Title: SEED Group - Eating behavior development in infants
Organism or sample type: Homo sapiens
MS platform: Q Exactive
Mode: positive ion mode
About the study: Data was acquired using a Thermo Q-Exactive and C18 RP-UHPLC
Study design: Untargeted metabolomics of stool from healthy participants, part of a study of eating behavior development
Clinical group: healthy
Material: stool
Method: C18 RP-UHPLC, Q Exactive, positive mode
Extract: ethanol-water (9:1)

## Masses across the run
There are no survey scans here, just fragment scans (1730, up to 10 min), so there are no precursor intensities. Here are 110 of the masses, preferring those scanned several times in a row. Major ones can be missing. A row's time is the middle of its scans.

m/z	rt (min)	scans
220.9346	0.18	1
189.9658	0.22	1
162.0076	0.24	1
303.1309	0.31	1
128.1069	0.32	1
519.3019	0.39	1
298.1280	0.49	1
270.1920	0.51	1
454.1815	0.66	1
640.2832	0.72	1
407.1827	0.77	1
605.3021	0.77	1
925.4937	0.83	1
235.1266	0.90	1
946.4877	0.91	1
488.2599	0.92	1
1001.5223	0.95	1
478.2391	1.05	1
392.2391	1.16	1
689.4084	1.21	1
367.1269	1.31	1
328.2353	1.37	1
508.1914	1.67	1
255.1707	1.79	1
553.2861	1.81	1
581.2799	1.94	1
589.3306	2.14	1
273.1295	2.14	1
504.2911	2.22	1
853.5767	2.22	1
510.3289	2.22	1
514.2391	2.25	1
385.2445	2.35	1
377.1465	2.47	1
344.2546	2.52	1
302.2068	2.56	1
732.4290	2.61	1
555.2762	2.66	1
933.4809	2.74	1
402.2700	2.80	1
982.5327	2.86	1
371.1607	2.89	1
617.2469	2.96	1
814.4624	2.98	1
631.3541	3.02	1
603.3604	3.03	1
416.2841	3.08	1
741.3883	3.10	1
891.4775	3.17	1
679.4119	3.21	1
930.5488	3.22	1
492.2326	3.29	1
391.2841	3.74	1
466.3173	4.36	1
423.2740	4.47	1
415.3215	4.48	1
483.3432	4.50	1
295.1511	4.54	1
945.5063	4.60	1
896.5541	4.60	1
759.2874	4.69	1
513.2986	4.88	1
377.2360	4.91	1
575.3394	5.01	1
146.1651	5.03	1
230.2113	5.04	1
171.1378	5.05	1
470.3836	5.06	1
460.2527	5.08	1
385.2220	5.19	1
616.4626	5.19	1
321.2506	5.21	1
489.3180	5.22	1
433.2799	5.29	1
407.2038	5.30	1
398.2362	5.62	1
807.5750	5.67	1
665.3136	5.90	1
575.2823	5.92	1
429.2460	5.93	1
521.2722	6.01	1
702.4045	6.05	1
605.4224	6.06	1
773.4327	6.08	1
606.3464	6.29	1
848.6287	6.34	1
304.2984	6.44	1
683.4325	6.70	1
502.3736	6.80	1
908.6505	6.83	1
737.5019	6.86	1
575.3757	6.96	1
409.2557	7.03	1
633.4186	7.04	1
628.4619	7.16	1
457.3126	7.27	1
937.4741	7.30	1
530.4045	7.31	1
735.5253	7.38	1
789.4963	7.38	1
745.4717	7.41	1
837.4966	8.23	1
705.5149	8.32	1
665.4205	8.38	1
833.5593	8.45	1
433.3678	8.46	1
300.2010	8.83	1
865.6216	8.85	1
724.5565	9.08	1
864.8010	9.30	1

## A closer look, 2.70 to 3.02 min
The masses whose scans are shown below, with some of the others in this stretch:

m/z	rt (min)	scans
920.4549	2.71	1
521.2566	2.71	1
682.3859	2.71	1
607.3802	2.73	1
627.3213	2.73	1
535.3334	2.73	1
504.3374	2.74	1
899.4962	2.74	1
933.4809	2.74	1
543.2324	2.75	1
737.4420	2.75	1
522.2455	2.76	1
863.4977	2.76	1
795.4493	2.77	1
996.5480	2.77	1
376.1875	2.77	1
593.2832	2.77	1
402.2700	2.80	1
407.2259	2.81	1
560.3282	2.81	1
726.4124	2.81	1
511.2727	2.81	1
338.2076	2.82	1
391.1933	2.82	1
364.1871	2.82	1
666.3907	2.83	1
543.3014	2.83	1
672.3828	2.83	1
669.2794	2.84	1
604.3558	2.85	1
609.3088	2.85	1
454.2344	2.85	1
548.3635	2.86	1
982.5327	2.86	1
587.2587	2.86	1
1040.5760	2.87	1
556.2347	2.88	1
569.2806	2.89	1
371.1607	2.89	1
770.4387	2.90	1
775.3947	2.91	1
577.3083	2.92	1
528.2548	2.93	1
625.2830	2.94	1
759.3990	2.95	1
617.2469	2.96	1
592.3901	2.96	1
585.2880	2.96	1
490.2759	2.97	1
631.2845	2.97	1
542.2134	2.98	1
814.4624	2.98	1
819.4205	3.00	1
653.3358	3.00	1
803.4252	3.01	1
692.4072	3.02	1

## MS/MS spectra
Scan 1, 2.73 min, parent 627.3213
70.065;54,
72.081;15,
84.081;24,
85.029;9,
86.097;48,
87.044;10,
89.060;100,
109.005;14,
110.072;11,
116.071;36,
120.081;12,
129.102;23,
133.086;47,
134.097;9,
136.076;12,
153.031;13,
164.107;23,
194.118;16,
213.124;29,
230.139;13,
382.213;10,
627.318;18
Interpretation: Small ions: 164.107 C10H14NO+, 136.076 C8H10NO+, 134.097 C9H12N+, 129.102 C6H13N2O+, 120.081 C8H10N+, 116.071 C5H10NO2+, 89.060 C4H9O2+, 87.044 C4H7O2+, 86.097 C5H12N+, 85.029 C4H5O2+, 84.081 C5H10N+, 72.081 C4H10N+, 70.065 C4H8N+. Possible markers: 89.060 (polyethylene glycol unit), 86.097 (leucine or isoleucine immonium), 84.081 (lysine or pipecolate immonium).

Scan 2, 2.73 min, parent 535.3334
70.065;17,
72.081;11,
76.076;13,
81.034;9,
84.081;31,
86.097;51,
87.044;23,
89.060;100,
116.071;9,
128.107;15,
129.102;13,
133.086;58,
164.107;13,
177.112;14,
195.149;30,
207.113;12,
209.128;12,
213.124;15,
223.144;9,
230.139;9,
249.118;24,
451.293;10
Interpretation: Small ions: 164.107 C10H14NO+, 129.102 C6H13N2O+, 128.107 C7H14NO+, 116.071 C5H10NO2+, 89.060 C4H9O2+, 87.044 C4H7O2+, 86.097 C5H12N+, 84.081 C5H10N+, 81.034 C5H5O+, 76.076 C3H10NO+, 72.081 C4H10N+, 70.065 C4H8N+. Possible markers: 89.060 (polyethylene glycol unit), 86.097 (leucine or isoleucine immonium), 84.081 (lysine or pipecolate immonium). Tentative formulas, best first: C24H47N4O9+ 0.08.

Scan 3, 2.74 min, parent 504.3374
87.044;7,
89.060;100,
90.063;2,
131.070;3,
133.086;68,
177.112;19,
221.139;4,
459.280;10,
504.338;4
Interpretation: Tentatively CCOCCOCCOCCOCCOCCOCCOCCOCCOCCOCCO (C22H46O11, [M+NH4]+). Likely class: Organooxygen compounds.
Peak assignments: 504.338 C22H50NO11+ precursor; 459.280 C20H43O11+; 177.112 C8H17O4+; 89.060 C4H9O2+; 87.044 C4H7O2+
Candidates for C22H46O11 [M+NH4]+, with the chance of each: CCOCCOCCOCCOCCOCCOCCOCCOCCOCCOCCO: 64%; OCCOCCOCCOCCOCCCCOCCOCCOCCOCCOCCO: 3%; other: 33%

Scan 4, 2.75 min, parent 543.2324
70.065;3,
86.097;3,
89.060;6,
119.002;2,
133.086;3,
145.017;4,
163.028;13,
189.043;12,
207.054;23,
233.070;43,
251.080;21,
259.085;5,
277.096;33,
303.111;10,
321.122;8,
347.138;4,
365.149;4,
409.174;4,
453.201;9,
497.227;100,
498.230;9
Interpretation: Ion formula probably C26H36N2NaO9+. Another ion of the same compound would help confirm this.
Peak assignments: 497.227 C25H34N2NaO7+; 365.149 C19H22N2NaO4+; 321.122 C17H18N2NaO3+; 303.111 C17H16N2NaO2+; 277.096 C15H14N2NaO2+; 259.085 C15H12N2NaO+; 89.060 C4H9O2+

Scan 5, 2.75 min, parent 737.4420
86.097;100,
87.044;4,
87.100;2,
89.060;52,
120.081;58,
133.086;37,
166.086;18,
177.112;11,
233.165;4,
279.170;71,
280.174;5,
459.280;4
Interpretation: Small ions: 120.081 C8H10N+, 89.060 C4H9O2+, 86.097 C5H12N+. Possible markers: 120.081 (phenylalanine immonium), 89.060 (polyethylene glycol unit), 86.097 (leucine or isoleucine immonium). Tentative formulas, best first: C35H65N2O14+ 0.13.

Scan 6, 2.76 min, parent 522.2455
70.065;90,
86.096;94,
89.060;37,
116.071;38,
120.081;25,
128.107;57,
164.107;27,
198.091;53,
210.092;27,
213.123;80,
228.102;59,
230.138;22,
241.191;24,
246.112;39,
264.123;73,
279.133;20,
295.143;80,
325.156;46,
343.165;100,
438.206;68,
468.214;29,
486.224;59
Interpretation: C25H36N3O9+; most likely C25H35N3O9 as [M+H]+. No structure assigned. Likely class: Carboxylic acids and derivatives.
Peak assignments: 486.224 C25H32N3O7+; 468.214 C25H30N3O6+; 343.165 C19H23N2O4+; 325.156 C19H21N2O3+; 295.143 C18H19N2O2+; 279.133 C14H19N2O4+; 264.123 C14H18NO4+; 246.112 C14H16NO3+; 241.191 C13H25N2O2+; 230.138 C11H20NO4+; 228.102 C14H14NO2+; 213.123 C10H17N2O3+; 210.092 C14H12NO+; 198.091 C13H12NO+; 164.107 C10H14NO+; 128.107 C7H14NO+; 120.081 C8H10N+; 116.071 C5H10NO2+; 89.060 C4H9O2+; 86.096 C5H12N+; 70.065 C4H8N+
Candidates for C25H35N3O9 [M+H]+, with the chance of each: O=C(CNC(Cc1ccccc1)C(=O)N1CCCC1C(=O)N1CCCC1C(=O)O)C(O)C(O)C(O)CO (in silico): 14%; O=C(O)C1CCCN1C(=O)C1CCCN1C(=O)C(Cc1ccccc1)NCC1(O)OC(CO)C(O)C1O (in silico): 4%; other: 82%

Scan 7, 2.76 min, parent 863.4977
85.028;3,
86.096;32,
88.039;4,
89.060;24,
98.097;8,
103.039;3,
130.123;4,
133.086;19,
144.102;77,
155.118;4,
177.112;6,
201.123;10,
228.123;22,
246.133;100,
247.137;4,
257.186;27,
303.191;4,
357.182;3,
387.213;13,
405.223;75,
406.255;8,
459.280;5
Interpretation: Small ions: 144.102 C7H14NO2+, 98.097 C6H12N+, 89.060 C4H9O2+, 86.096 C5H12N+. Possible markers: 89.060 (polyethylene glycol unit), 86.096 (leucine or isoleucine immonium).

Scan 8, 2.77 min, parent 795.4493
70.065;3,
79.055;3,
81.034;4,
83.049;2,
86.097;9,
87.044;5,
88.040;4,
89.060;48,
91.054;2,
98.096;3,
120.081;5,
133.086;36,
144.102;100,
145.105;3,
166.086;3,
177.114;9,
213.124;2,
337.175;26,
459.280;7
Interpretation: Small ions: 144.102 C7H14NO2+, 89.060 C4H9O2+, 86.097 C5H12N+. Possible markers: 89.060 (polyethylene glycol unit).

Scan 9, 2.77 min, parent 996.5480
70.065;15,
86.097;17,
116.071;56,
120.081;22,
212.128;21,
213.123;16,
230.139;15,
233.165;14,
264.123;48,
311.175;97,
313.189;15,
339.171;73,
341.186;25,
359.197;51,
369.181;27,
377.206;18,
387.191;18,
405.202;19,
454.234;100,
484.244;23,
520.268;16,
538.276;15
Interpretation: Small ions: 120.081 C8H10N+, 116.071 C5H10NO2+, 86.097 C5H12N+, 70.065 C4H8N+. Possible markers: 120.081 (phenylalanine immonium), 86.097 (leucine or isoleucine immonium), 70.065 (proline immonium).

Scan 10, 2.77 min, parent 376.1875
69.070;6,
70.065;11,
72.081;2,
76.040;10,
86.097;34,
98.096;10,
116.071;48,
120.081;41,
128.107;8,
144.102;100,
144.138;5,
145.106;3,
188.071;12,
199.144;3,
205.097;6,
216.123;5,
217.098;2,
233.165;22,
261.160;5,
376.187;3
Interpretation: Ion formula probably C19H26N3O5+.
Peak assignments: 376.187 C19H26N3O5+ precursor; 261.160 C15H21N2O2+; 233.165 C14H21N2O+; 216.123 C10H18NO4+; 205.097 C11H13N2O2+; 188.071 C11H10NO2+; 144.138 C8H18NO+; 144.102 C7H14NO2+; 128.107 C7H14NO+; 120.081 C8H10N+; 116.071 C5H10NO2+; 98.096 C6H12N+; 86.097 C5H12N+; 76.040 C2H6NO2+; 70.065 C4H8N+; 69.070 C5H9+

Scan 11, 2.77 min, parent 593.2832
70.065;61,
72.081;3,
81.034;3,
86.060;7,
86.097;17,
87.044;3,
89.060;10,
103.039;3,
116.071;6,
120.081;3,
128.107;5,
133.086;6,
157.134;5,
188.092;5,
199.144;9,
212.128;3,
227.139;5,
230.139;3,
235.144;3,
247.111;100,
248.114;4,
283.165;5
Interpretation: Small ions: 157.134 C8H17N2O+, 116.071 C5H10NO2+, 89.060 C4H9O2+, 86.097 C5H12N+, 86.060 C4H8NO+, 70.065 C4H8N+. Possible markers: 86.097 (leucine or isoleucine immonium), 70.065 (proline immonium).

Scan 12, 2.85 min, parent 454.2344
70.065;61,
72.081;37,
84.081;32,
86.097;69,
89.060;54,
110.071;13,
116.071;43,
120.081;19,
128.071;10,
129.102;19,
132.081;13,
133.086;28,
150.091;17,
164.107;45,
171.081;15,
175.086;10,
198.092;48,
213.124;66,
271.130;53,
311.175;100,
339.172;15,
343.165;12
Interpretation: Small ions: 164.107 C10H14NO+, 150.091 C9H12NO+, 132.081 C9H10N+, 129.102 C6H13N2O+, 128.071 C6H10NO2+, 120.081 C8H10N+, 116.071 C5H10NO2+, 110.071 C5H8N3+, 89.060 C4H9O2+, 86.097 C5H12N+, 84.081 C5H10N+, 72.081 C4H10N+, 70.065 C4H8N+. Possible markers: 120.081 (phenylalanine immonium), 89.060 (polyethylene glycol unit), 86.097 (leucine or isoleucine immonium). Tentative formulas, best first: C25H32N3O5+ 0.13.

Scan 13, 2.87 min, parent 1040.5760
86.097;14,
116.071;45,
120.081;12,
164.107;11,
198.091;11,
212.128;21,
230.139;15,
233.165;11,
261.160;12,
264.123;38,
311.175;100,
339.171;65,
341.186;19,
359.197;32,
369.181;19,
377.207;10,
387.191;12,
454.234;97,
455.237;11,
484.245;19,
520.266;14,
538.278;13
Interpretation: Small ions: 164.107 C10H14NO+, 120.081 C8H10N+, 116.071 C5H10NO2+, 86.097 C5H12N+.

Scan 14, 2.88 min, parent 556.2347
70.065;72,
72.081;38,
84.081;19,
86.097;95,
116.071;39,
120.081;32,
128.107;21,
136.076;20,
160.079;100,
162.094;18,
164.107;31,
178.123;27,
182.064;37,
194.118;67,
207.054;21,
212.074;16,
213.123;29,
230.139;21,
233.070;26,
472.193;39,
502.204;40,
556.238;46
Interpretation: Mass differences fit 3 H2O to 502.204. Small ions: 164.107 C10H14NO+, 136.076 C8H10NO+, 128.107 C7H14NO+, 120.081 C8H10N+, 116.071 C5H10NO2+, 86.097 C5H12N+, 84.081 C5H10N+, 72.081 C4H10N+, 70.065 C4H8N+. Possible markers: 136.076 (tyrosine immonium), 120.081 (phenylalanine immonium), 86.097 (leucine or isoleucine immonium).

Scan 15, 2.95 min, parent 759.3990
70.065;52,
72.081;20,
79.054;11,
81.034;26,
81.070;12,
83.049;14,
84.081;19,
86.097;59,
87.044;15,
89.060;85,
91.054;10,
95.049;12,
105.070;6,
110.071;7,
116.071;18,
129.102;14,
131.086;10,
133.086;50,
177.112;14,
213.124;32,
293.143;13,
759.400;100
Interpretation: Ion formula probably C31H55N10O12+. The call may need more than this one scan.
Peak assignments: 759.400 C31H55N10O12+ precursor; 213.124 C10H17N2O3+; 177.112 C8H17O4+; 131.086 C10H11+; 129.102 C6H13N2O+; 116.071 C5H10NO2+; 110.071 C5H8N3+; 105.070 C8H9+; 95.049 C6H7O+; 91.054 C7H7+; 89.060 C4H9O2+; 87.044 C4H7O2+; 86.097 C5H12N+; 84.081 C5H10N+; 83.049 C5H7O+; 81.070 C6H9+; 81.034 C5H5O+; 79.054 C6H7+; 72.081 C4H10N+; 70.065 C4H8N+

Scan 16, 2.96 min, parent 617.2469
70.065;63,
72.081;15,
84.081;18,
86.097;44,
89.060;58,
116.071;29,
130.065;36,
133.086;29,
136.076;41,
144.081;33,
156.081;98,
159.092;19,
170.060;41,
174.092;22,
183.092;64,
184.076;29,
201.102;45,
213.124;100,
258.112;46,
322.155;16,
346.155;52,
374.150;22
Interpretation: Small ions: 159.092 C10H11N2+, 156.081 C11H10N+, 144.081 C10H10N+, 136.076 C8H10NO+, 130.065 C9H8N+, 116.071 C5H10NO2+, 89.060 C4H9O2+, 86.097 C5H12N+, 84.081 C5H10N+, 72.081 C4H10N+, 70.065 C4H8N+. Possible markers: 159.092 (tryptophan immonium), 136.076 (tyrosine immonium), 130.065 (indole methylene).

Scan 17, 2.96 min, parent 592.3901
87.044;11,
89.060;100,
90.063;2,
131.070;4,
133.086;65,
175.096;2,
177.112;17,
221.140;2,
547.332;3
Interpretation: C26H58NO13+; most likely C26H54O13 as [M+NH4]+. No structure assigned. Likely class: Organooxygen compounds.
Peak assignments: 177.112 C8H17O4+; 89.060 C4H9O2+; 87.044 C4H7O2+
Candidates for C26H54O13 [M+NH4]+, with the chance of each: CCOCCOCCOCCOCCOCCOCCOCCOCCOCCOCCOCCOCCO: 43%; OCCOCCOCCOCCOCCOCCCCOCCOCCOCCOCCOCCOCCO: 5%; other: 52%

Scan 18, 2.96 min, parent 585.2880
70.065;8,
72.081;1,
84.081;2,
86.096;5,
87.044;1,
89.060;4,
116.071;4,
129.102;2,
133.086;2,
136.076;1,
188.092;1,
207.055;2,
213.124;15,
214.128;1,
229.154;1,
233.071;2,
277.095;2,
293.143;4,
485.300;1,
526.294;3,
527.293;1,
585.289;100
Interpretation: Small ions: 116.071 C5H10NO2+, 89.060 C4H9O2+, 87.044 C4H7O2+, 86.096 C5H12N+, 84.081 C5H10N+, 72.081 C4H10N+, 70.065 C4H8N+. Possible markers: 89.060 (polyethylene glycol unit), 86.096 (leucine or isoleucine immonium), 70.065 (proline immonium).

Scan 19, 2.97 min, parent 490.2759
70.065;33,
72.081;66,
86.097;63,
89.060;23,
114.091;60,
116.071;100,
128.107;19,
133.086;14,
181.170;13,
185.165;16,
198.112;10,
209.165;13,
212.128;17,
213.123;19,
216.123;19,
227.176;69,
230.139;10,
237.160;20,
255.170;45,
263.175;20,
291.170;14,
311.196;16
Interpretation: C22H40N3O9+; most likely C22H39N3O9 as [M+H]+. No structure assigned. Likely class: Carboxylic acids and derivatives.
Peak assignments: 311.196 C16H27N2O4+; 263.175 C15H23N2O2+; 255.170 C13H23N2O3+; 237.160 C13H21N2O2+; 230.139 C11H20NO4+; 227.176 C12H23N2O2+; 216.123 C10H18NO4+; 213.123 C10H17N2O3+; 212.128 C11H18NO3+; 209.165 C12H21N2O+; 198.112 C10H16NO3+; 185.165 C10H21N2O+; 181.170 C11H21N2+; 128.107 C7H14NO+; 116.071 C5H10NO2+; 114.091 C6H12NO+; 89.060 C4H9O2+; 86.097 C5H12N+; 72.081 C4H10N+; 70.065 C4H8N+

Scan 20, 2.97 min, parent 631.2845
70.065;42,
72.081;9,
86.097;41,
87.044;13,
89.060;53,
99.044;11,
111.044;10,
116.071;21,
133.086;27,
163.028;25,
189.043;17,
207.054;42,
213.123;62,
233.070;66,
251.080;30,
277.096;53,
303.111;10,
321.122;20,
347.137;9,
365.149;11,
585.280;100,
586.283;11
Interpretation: Mass differences fit CH2O2 to 585.280. Small ions: 116.071 C5H10NO2+, 111.044 C6H7O2+, 99.044 C5H7O2+, 89.060 C4H9O2+, 87.044 C4H7O2+, 86.097 C5H12N+, 72.081 C4H10N+, 70.065 C4H8N+. Possible markers: 89.060 (polyethylene glycol unit), 86.097 (leucine or isoleucine immonium), 70.065 (proline immonium).

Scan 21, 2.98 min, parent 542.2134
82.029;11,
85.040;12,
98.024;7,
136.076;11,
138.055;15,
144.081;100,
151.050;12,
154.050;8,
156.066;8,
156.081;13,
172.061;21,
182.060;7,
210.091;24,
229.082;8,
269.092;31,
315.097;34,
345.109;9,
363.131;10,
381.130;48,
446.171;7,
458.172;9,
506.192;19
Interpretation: Ion formula probably C27H32N3O9+.
Peak assignments: 506.192 C27H28N3O7+; 458.172 C26H24N3O5+; 446.171 C25H24N3O5+; 381.130 C17H21N2O8+; 363.131 C18H21NO7+•; 345.109 C17H17N2O6+; 315.097 C16H15N2O5+; 269.092 C15H13N2O3+; 229.082 C9H13N2O5+; 210.091 C14H12NO+; 182.060 C12H8NO+; 172.061 C7H10NO4+; 156.081 C11H10N+; 156.066 C7H10NO3+; 154.050 C7H8NO3+; 151.050 C7H7N2O2+; 144.081 C10H10N+; 138.055 C7H8NO2+; 136.076 C8H10NO+; 98.024 C4H4NO2+; 85.040 C3H5N2O+; 82.029 C4H4NO+

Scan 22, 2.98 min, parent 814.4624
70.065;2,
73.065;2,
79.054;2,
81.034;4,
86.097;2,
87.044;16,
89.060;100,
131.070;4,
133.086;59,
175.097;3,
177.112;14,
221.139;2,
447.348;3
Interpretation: C34H72NO20+; most likely C34H68O20 as [M+NH4]+. No structure assigned.
Peak assignments: 177.112 C8H17O4+; 131.070 C6H11O3+; 89.060 C4H9O2+; 87.044 C4H7O2+; 81.034 C5H5O+
Candidates for C34H68O20 [M+NH4]+, with the chance of each: OCCOCCOCCOCCOCCOCCOCCOCCOCCOCCOCCOCCOCCOCCOC1OC(CO)C(O)C(O)C1O (in silico): 15%; other: 85%

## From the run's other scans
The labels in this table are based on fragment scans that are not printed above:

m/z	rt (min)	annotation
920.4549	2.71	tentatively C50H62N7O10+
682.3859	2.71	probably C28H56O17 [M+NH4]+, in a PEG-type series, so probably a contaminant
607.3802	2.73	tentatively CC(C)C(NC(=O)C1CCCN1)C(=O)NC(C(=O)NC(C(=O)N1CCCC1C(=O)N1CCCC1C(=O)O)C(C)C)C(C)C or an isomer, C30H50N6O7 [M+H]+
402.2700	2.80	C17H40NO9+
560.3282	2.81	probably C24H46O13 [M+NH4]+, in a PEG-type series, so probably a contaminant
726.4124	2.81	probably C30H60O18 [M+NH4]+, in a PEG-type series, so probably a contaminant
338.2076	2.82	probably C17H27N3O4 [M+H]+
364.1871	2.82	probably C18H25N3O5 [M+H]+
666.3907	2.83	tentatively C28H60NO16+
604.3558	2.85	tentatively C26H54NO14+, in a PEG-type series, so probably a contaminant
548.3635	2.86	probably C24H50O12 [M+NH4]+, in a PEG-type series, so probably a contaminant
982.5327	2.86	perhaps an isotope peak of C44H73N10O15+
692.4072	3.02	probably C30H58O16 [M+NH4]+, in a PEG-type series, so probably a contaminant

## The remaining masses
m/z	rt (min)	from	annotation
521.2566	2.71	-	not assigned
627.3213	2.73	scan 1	not assigned
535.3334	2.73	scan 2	not assigned
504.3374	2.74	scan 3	tentatively CCOCCOCCOCCOCCOCCOCCOCCOCCOCCOCCO, C22H46O11 [M+NH4]+, usually a lab contaminant
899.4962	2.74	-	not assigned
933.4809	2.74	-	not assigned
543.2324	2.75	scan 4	tentatively C26H36N2NaO9+
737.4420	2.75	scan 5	not assigned
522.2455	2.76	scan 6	probably C25H35N3O9 [M+H]+
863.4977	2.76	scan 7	not assigned
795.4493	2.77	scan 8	not assigned
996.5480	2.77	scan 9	not assigned
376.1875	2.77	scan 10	tentatively C19H26N3O5+
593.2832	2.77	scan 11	not assigned
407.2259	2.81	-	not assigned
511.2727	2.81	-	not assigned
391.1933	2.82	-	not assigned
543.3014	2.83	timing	probably [M+H]+ of the molecule that gives 560.3282 (C24H46O13), in a PEG-type series, so probably a contaminant
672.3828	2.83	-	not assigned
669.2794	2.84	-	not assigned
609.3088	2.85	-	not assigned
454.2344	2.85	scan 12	not assigned
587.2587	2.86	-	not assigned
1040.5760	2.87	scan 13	not assigned
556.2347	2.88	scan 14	not assigned
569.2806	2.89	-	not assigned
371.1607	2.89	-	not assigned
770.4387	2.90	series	probably a PEG-type polymer or detergent, in a series 44.026 Da apart in neutral mass
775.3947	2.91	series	probably a PEG-type polymer or detergent, in a series 44.026 Da apart in neutral mass
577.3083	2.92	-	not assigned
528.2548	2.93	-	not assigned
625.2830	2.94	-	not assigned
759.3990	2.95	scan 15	tentatively C31H55N10O12+
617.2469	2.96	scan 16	not assigned
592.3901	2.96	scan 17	probably C26H54O13 [M+NH4]+, in a PEG-type series, so probably a contaminant
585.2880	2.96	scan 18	not assigned
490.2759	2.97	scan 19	probably C22H39N3O9 [M+H]+
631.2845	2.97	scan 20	not assigned
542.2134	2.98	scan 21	tentatively C27H32N3O9+
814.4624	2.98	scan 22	probably C34H68O20 [M+NH4]+, in a PEG-type series, so probably a contaminant
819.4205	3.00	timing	probably [M+Na]+ of the molecule that gives 814.4624 (C34H68O20), in a PEG-type series, so probably a contaminant
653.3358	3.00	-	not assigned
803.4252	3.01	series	probably a PEG-type polymer or detergent, in a series 44.026 Da apart in neutral mass

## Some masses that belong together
- At 2.81 min, 2 masses probably come from one molecule, C24H46O13, in a PEG-type series, so probably a contaminant: 560.3282 [M+NH4]+ and 543.3014 [M+H]+.
- At 2.98 min, 2 masses probably come from one molecule, C34H68O20, in a PEG-type series, so probably a contaminant: 814.4624 [M+NH4]+ and 819.4205 [M+Na]+.